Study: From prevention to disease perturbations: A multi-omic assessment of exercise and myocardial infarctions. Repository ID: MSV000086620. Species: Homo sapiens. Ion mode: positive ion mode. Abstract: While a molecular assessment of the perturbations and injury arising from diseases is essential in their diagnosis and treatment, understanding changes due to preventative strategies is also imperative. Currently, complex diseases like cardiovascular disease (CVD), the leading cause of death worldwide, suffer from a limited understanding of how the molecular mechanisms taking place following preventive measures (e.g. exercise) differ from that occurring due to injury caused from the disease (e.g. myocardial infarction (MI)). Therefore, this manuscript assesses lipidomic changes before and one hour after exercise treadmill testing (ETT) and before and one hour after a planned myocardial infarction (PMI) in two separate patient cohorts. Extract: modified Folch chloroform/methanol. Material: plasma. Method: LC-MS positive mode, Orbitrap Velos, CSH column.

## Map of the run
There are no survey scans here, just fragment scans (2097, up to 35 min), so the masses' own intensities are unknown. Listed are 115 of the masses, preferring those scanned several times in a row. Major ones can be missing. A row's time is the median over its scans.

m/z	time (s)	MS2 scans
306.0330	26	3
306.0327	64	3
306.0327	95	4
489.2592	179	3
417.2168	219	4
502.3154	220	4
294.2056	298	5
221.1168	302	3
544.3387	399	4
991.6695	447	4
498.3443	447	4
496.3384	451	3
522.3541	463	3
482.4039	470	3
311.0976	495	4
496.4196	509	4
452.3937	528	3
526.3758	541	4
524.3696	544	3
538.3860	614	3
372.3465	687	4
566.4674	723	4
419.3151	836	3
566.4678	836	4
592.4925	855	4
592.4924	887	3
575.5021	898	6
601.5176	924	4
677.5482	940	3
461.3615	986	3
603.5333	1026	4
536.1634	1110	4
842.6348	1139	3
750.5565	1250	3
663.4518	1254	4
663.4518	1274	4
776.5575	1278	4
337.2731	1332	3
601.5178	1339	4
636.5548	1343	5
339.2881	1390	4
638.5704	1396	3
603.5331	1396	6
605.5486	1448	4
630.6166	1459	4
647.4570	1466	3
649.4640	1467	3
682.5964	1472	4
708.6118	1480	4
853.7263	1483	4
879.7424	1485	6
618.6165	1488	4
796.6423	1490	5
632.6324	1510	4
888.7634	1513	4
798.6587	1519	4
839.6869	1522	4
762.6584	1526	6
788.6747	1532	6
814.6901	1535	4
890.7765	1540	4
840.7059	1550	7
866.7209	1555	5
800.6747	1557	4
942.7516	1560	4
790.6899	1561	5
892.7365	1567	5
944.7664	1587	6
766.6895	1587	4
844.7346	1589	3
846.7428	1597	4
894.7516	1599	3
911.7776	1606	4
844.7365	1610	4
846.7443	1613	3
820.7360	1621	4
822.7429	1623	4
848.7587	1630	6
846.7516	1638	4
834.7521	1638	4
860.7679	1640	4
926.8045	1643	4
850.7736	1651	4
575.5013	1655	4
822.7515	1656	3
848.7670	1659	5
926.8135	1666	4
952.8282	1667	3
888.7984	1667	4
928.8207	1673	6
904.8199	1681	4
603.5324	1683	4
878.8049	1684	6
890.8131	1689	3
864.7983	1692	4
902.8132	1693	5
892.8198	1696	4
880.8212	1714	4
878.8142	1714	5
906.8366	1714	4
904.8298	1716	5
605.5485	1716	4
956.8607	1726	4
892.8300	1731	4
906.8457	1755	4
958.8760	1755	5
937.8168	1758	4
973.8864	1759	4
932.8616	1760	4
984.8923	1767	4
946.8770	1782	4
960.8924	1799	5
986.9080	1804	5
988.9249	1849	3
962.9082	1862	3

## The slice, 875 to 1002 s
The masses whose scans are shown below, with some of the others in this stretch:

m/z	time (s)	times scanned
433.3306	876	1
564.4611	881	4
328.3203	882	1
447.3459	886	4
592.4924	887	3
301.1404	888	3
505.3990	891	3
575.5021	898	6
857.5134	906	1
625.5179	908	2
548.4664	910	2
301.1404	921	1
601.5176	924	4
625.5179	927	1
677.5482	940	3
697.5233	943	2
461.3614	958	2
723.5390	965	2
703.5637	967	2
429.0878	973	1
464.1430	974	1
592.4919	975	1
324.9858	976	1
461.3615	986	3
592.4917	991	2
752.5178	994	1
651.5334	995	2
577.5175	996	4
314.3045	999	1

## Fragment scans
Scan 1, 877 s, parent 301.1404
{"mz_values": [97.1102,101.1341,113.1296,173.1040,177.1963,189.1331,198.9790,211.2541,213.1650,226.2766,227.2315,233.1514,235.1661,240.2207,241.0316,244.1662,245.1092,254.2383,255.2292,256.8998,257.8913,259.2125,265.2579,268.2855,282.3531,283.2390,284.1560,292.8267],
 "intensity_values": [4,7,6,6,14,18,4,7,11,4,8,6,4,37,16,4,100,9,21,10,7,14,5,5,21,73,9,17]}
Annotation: Best ion formula, uncertain: C16H22NaO4+. This scan alone may not settle the call.

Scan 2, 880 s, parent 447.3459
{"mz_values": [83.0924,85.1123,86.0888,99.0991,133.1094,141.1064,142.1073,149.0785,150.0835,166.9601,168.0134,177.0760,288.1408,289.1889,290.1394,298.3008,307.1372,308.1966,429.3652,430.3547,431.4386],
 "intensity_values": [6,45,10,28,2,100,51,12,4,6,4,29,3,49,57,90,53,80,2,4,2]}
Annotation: Best ion formula, uncertain: C28H47O4+. This scan alone may not settle the call. Some main peaks are unassigned, so the spectrum may be mixed.

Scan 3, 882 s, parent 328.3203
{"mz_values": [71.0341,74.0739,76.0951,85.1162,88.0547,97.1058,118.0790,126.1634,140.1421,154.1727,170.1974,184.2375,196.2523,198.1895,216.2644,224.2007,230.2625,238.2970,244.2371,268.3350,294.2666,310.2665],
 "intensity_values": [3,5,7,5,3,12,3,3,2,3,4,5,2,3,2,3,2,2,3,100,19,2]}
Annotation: Best ion formula, uncertain: C20H42NO2+. Some main peaks are unassigned, so the spectrum may be mixed.

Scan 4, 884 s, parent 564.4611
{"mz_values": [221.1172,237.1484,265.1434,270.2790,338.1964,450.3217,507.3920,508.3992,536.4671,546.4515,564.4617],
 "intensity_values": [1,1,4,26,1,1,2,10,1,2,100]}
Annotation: Best formula C34H61NO5 as [M+H]+; not identified further.
Assigned peaks: 564.4617: C34H62NO5+ precursor; 546.4515: C34H60NO4+ (H2O lost); 536.4671: C33H62NO4+ (CO lost); 508.3992: C30H54NO5+ (C4H8 lost); 450.3217: C26H44NO5+ (C8H18 lost); 270.2790: C17H36NO+; 265.1434: C15H21O4+; 237.1484: C14H21O3+; 221.1172: C13H17O3+

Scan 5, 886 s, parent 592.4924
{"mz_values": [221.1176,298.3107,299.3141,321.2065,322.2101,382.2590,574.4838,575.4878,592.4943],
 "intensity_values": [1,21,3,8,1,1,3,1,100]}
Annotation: Formula only (level 4): C36H65NO5, [M+H]+.
Assigned peaks: 592.4943: C36H66NO5+ precursor; 574.4838: C36H64NO4+ (H2O lost); 382.2590: C21H36NO5+; 321.2065: C19H29O4+; 298.3107: C19H40NO+

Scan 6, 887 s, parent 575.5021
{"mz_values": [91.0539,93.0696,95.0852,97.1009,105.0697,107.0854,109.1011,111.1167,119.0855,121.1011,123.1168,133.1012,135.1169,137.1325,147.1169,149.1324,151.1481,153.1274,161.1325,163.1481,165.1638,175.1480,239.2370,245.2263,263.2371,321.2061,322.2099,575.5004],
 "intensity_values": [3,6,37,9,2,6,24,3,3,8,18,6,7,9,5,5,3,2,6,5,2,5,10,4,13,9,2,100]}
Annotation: Composition C37H67O4+; not identified further. (p = 0.99).
Assigned peaks: 575.5004: C37H67O4+ precursor; 321.2061: C19H29O4+; 263.2371: C18H31O+; 245.2263: C18H29+; 239.2370: C16H31O+; 175.1480: C13H19+; 165.1638: C12H21+; 163.1481: C12H19+; 161.1325: C12H17+; 153.1274: C10H17O+; 151.1481: C11H19+; 149.1324: C11H17+; 147.1169: C11H15+; 137.1325: C10H17+; 135.1169: C10H15+; 133.1012: C10H13+; 123.1168: C9H15+; 121.1011: C9H13+; 119.0855: C9H11+; 111.1167: C8H15+; 109.1011: C8H13+; 107.0854: C8H11+; 105.0697: C8H9+; 97.1009: C7H13+; 95.0852: C7H11+; 93.0696: C7H9+; 91.0539: C7H7+

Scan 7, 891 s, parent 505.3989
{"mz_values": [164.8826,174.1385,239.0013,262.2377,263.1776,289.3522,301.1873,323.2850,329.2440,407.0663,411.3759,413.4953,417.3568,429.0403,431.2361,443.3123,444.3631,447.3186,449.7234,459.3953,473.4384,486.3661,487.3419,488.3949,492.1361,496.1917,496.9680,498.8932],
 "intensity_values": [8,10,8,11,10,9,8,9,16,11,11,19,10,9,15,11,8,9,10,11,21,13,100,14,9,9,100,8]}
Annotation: Best ion formula, uncertain: C30H53N2O4+. This scan alone may not settle the call. Some main peaks are unassigned, so the spectrum may be mixed.

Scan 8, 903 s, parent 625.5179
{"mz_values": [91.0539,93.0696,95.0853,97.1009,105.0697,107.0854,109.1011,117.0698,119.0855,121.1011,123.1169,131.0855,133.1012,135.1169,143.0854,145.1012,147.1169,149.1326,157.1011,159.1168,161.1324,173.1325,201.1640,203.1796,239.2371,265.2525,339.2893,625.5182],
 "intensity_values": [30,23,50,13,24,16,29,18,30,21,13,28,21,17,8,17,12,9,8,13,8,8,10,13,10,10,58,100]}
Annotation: Likely formula C41H70O5 ([M+H-H2O]+, ion C41H69O4+). (p = 0.98).
Assigned peaks: 625.5182: C41H69O4+ precursor; 339.2893: C21H39O3+; 265.2525: C18H33O+; 239.2371: C16H31O+; 203.1796: C15H23+; 201.1640: C15H21+; 173.1325: C13H17+; 161.1324: C12H17+; 159.1168: C12H15+; 157.1011: C12H13+; 149.1326: C11H17+; 147.1169: C11H15+; 145.1012: C11H13+; 143.0854: C11H11+; 135.1169: C10H15+; 133.1012: C10H13+; 131.0855: C10H11+; 123.1169: C9H15+; 121.1011: C9H13+; 119.0855: C9H11+; 117.0698: C9H9+; 109.1011: C8H13+; 107.0854: C8H11+; 105.0697: C8H9+; 97.1009: C7H13+; 95.0853: C7H11+; 93.0696: C7H9+; 91.0539: C7H7+

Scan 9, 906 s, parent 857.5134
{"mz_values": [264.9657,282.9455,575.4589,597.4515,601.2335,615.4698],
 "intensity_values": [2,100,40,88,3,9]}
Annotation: Probably PI 34:2, C43H79O13P, as [M+Na]+. This scan alone may not settle the call. (p = 0.70).
Assigned peaks: 615.4698: C33H69NaO6P+; 575.4589: C36H64O3P+; 282.9455: C4H5NaO11P+

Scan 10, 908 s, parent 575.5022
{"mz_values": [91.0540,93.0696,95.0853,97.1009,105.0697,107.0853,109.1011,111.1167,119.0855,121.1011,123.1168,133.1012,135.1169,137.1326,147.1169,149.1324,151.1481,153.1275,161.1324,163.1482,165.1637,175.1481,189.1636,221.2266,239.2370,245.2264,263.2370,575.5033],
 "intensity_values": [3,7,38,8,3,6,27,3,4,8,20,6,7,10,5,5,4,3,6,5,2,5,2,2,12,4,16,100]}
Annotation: Composition C37H67O4+; not identified further. (p = 0.99). Likely class: Glycerolipids.
Assigned peaks: 575.5033: C37H67O4+ precursor; 263.2370: C18H31O+; 245.2264: C18H29+; 239.2370: C16H31O+; 221.2266: C16H29+; 189.1636: C14H21+; 175.1481: C13H19+; 165.1637: C12H21+; 163.1482: C12H19+; 161.1324: C12H17+; 153.1275: C10H17O+; 151.1481: C11H19+; 149.1324: C11H17+; 147.1169: C11H15+; 137.1326: C10H17+; 135.1169: C10H15+; 133.1012: C10H13+; 123.1168: C9H15+; 121.1011: C9H13+; 119.0855: C9H11+; 111.1167: C8H15+; 109.1011: C8H13+; 107.0853: C8H11+; 105.0697: C8H9+; 97.1009: C7H13+; 95.0853: C7H11+; 93.0696: C7H9+; 91.0540: C7H7+

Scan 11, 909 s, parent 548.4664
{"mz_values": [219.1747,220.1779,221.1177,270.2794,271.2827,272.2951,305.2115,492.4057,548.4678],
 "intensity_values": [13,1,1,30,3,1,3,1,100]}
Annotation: Level 4: C34H62NO4+.
Assigned peaks: 548.4678: C34H62NO4+ precursor; 305.2115: C19H29O3+; 270.2794: C17H36NO+; 219.1747: C15H23O+

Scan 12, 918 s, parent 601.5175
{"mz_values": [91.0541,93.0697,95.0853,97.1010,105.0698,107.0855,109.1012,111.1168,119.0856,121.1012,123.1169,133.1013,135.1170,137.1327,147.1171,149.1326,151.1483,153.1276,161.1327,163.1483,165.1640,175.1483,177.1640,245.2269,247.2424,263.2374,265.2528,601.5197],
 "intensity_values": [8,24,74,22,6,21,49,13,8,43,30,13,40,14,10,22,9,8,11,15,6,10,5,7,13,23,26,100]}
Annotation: Likely formula C39H70O5 ([M+H-H2O]+, ion C39H69O4+). (p = 0.84).
Assigned peaks: 601.5197: C39H69O4+ precursor; 265.2528: C18H33O+; 263.2374: C18H31O+; 247.2424: C18H31+; 245.2269: C18H29+; 177.1640: C13H21+; 175.1483: C13H19+; 165.1640: C12H21+; 163.1483: C12H19+; 161.1327: C12H17+; 153.1276: C10H17O+; 151.1483: C11H19+; 149.1326: C11H17+; 147.1171: C11H15+; 137.1327: C10H17+; 135.1170: C10H15+; 133.1013: C10H13+; 123.1169: C9H15+; 121.1012: C9H13+; 119.0856: C9H11+; 111.1168: C8H15+; 109.1012: C8H13+; 107.0855: C8H11+; 105.0698: C8H9+; 97.1010: C7H13+; 95.0853: C7H11+; 93.0697: C7H9+; 91.0541: C7H7+

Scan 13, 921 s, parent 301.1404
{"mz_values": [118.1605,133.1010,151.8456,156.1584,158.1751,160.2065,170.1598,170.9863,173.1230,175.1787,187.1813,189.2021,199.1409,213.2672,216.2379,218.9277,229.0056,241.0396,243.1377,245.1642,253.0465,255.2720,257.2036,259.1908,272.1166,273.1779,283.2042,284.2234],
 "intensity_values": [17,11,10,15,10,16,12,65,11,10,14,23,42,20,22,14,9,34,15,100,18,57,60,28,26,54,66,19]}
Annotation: Best ion formula, uncertain: C16H22NaO4+. This scan alone may not settle the call.

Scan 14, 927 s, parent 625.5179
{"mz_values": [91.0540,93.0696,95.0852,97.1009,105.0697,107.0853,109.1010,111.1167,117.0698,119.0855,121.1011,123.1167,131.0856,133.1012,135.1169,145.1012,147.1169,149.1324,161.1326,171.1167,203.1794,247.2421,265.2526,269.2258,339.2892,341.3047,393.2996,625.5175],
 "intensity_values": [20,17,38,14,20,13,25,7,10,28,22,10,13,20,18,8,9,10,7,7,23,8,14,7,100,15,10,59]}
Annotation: Likely formula C41H70O5 ([M+H-H2O]+, ion C41H69O4+). (p = 0.98). Likely class: Glycerolipids.
Assigned peaks: 625.5175: C41H69O4+ precursor; 393.2996: C24H41O4+; 341.3047: C21H41O3+; 339.2892: C21H39O3+; 269.2258: C20H29+; 265.2526: C18H33O+; 247.2421: C18H31+; 203.1794: C15H23+; 171.1167: C13H15+; 161.1326: C12H17+; 149.1324: C11H17+; 147.1169: C11H15+; 145.1012: C11H13+; 135.1169: C10H15+; 133.1012: C10H13+; 131.0856: C10H11+; 123.1167: C9H15+; 121.1011: C9H13+; 119.0855: C9H11+; 117.0698: C9H9+; 111.1167: C8H15+; 109.1010: C8H13+; 107.0853: C8H11+; 105.0697: C8H9+; 97.1009: C7H13+; 95.0852: C7H11+; 93.0696: C7H9+; 91.0540: C7H7+

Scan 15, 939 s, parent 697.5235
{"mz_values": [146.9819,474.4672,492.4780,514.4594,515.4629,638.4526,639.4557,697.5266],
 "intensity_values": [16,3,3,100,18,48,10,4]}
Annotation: Lipid SM 32:1;O2 (C37H75N2O6P, [M+Na]+); chains and positions are not fixed. (p = 0.96).
Assigned peaks: 697.5266: C37H75N2NaO6P+ precursor; 638.4526: C34H66NNaO6P+ (C3H9N lost); 146.9819: C2H5NaO4P+

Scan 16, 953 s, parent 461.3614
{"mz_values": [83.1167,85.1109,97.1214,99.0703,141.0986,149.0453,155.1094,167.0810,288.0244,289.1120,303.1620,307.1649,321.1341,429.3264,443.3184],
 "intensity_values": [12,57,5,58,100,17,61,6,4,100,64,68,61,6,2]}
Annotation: Composition C29H49O4+; not identified further. This scan alone may not settle the call. Some main peaks are unassigned, so the spectrum may be mixed.

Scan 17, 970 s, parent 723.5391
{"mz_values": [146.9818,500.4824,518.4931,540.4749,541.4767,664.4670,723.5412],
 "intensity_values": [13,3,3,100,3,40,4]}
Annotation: Lipid SM 34:2;O2 (C39H77N2O6P, [M+Na]+); chains and positions are not fixed. (p = 0.98).
Assigned peaks: 723.5412: C39H77N2NaO6P+ precursor; 664.4670: C36H68NNaO6P+ (C3H9N lost); 146.9818: C2H5NaO4P+

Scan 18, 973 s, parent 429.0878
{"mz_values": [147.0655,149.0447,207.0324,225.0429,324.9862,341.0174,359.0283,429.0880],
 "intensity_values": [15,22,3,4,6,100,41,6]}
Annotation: Likely siloxane background ion. (p = 0.95)

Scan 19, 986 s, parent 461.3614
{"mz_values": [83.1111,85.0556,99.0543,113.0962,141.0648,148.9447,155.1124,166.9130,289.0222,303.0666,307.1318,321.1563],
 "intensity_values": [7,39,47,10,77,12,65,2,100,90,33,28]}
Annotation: Composition C29H49O4+; not identified further. This scan alone may not settle the call. Some main peaks are unassigned, so the spectrum may be mixed.

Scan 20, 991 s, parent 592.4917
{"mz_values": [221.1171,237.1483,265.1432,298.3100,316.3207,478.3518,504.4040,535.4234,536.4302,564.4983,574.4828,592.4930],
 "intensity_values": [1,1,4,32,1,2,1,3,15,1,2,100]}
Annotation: Best formula C36H65NO5 as [M+H]+; not identified further.
Assigned peaks: 592.4930: C36H66NO5+ precursor; 574.4828: C36H64NO4+ (H2O lost); 536.4302: C32H58NO5+ (C4H8 lost); 535.4234: C32H57NO5+•; 478.3518: C28H48NO5+ (C8H18 lost); 298.3100: C19H40NO+; 265.1432: C15H21O4+; 221.1171: C13H17O3+

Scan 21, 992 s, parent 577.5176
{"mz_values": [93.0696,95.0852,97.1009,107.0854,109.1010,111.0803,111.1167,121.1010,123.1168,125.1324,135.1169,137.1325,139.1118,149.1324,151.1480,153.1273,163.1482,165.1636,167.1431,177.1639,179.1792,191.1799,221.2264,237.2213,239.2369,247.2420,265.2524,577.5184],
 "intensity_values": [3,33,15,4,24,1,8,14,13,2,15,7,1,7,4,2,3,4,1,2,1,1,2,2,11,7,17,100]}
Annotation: Composition C37H69O4+; not identified further. (p = 1.00).
Assigned peaks: 577.5184: C37H69O4+ precursor; 265.2524: C18H33O+; 247.2420: C18H31+; 239.2369: C16H31O+; 237.2213: C16H29O+; 221.2264: C16H29+; 177.1639: C13H21+; 165.1636: C12H21+; 163.1482: C12H19+; 153.1273: C10H17O+; 151.1480: C11H19+; 149.1324: C11H17+; 137.1325: C10H17+; 135.1169: C10H15+; 125.1324: C9H17+; 123.1168: C9H15+; 121.1010: C9H13+; 111.1167: C8H15+; 109.1010: C8H13+; 107.0854: C8H11+; 97.1009: C7H13+; 95.0852: C7H11+; 93.0696: C7H9+

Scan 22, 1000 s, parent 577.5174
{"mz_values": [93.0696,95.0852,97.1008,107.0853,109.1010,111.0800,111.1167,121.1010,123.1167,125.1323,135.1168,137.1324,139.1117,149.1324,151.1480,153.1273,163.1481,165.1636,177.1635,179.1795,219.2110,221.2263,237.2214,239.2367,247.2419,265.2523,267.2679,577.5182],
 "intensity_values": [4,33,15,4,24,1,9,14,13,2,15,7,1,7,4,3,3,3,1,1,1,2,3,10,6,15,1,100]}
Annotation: Composition C37H69O4+; not identified further. (p = 1.00).
Assigned peaks: 577.5182: C37H69O4+ precursor; 265.2523: C18H33O+; 247.2419: C18H31+; 239.2367: C16H31O+; 237.2214: C16H29O+; 221.2263: C16H29+; 219.2110: C16H27+; 165.1636: C12H21+; 163.1481: C12H19+; 153.1273: C10H17O+; 151.1480: C11H19+; 149.1324: C11H17+; 137.1324: C10H17+; 135.1168: C10H15+; 125.1323: C9H17+; 123.1167: C9H15+; 121.1010: C9H13+; 111.1167: C8H15+; 109.1010: C8H13+; 107.0853: C8H11+; 97.1008: C7H13+; 95.0852: C7H11+; 93.0696: C7H9+

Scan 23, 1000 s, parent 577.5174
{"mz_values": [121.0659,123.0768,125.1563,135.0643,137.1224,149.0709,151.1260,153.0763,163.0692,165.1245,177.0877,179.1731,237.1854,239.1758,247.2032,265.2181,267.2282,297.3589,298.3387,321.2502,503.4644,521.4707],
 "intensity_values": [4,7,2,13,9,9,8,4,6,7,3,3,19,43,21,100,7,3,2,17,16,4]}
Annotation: Best ion formula, uncertain: C37H69O4+. This scan alone may not settle the call.

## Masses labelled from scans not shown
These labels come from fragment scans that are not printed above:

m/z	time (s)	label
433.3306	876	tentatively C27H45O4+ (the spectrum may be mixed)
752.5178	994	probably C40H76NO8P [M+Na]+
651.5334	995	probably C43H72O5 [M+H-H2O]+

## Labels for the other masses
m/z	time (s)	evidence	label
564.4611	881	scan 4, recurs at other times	probably C34H61NO5 [M+H]+ (perhaps background, or a peak's tail)
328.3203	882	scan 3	tentatively C20H42NO2+ (the spectrum may be mixed)
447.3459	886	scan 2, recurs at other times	tentatively C28H47O4+ (the spectrum may be mixed) (perhaps background, or a peak's tail)
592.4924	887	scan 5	probably C36H65NO5 [M+H]+
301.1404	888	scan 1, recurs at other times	tentatively C16H22NaO4+ (perhaps background, or a peak's tail)
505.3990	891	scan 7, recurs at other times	tentatively C30H53N2O4+ (the spectrum may be mixed) (perhaps background, or a peak's tail)
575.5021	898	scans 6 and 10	C37H67O4+
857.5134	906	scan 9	likely PI 34:2, C43H79O13P [M+Na]+
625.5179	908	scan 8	probably C41H70O5 [M+H-H2O]+
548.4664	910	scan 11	C34H62NO4+
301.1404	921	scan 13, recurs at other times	tentatively C16H22NaO4+ (perhaps background, or a peak's tail)
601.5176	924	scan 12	probably C39H70O5 [M+H-H2O]+
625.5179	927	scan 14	probably C41H70O5 [M+H-H2O]+
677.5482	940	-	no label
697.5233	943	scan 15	SM 32:1;O2, C37H75N2O6P [M+Na]+
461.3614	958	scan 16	probably C29H49O4+ (the spectrum may be mixed)
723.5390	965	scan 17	SM 34:2;O2, C39H77N2O6P [M+Na]+
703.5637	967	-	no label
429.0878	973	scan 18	probably a siloxane background ion
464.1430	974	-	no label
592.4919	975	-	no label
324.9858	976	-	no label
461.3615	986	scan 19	probably C29H49O4+ (the spectrum may be mixed)
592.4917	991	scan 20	probably C36H65NO5 [M+H]+
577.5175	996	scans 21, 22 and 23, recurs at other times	C37H69O4+ (perhaps background, or a peak's tail)
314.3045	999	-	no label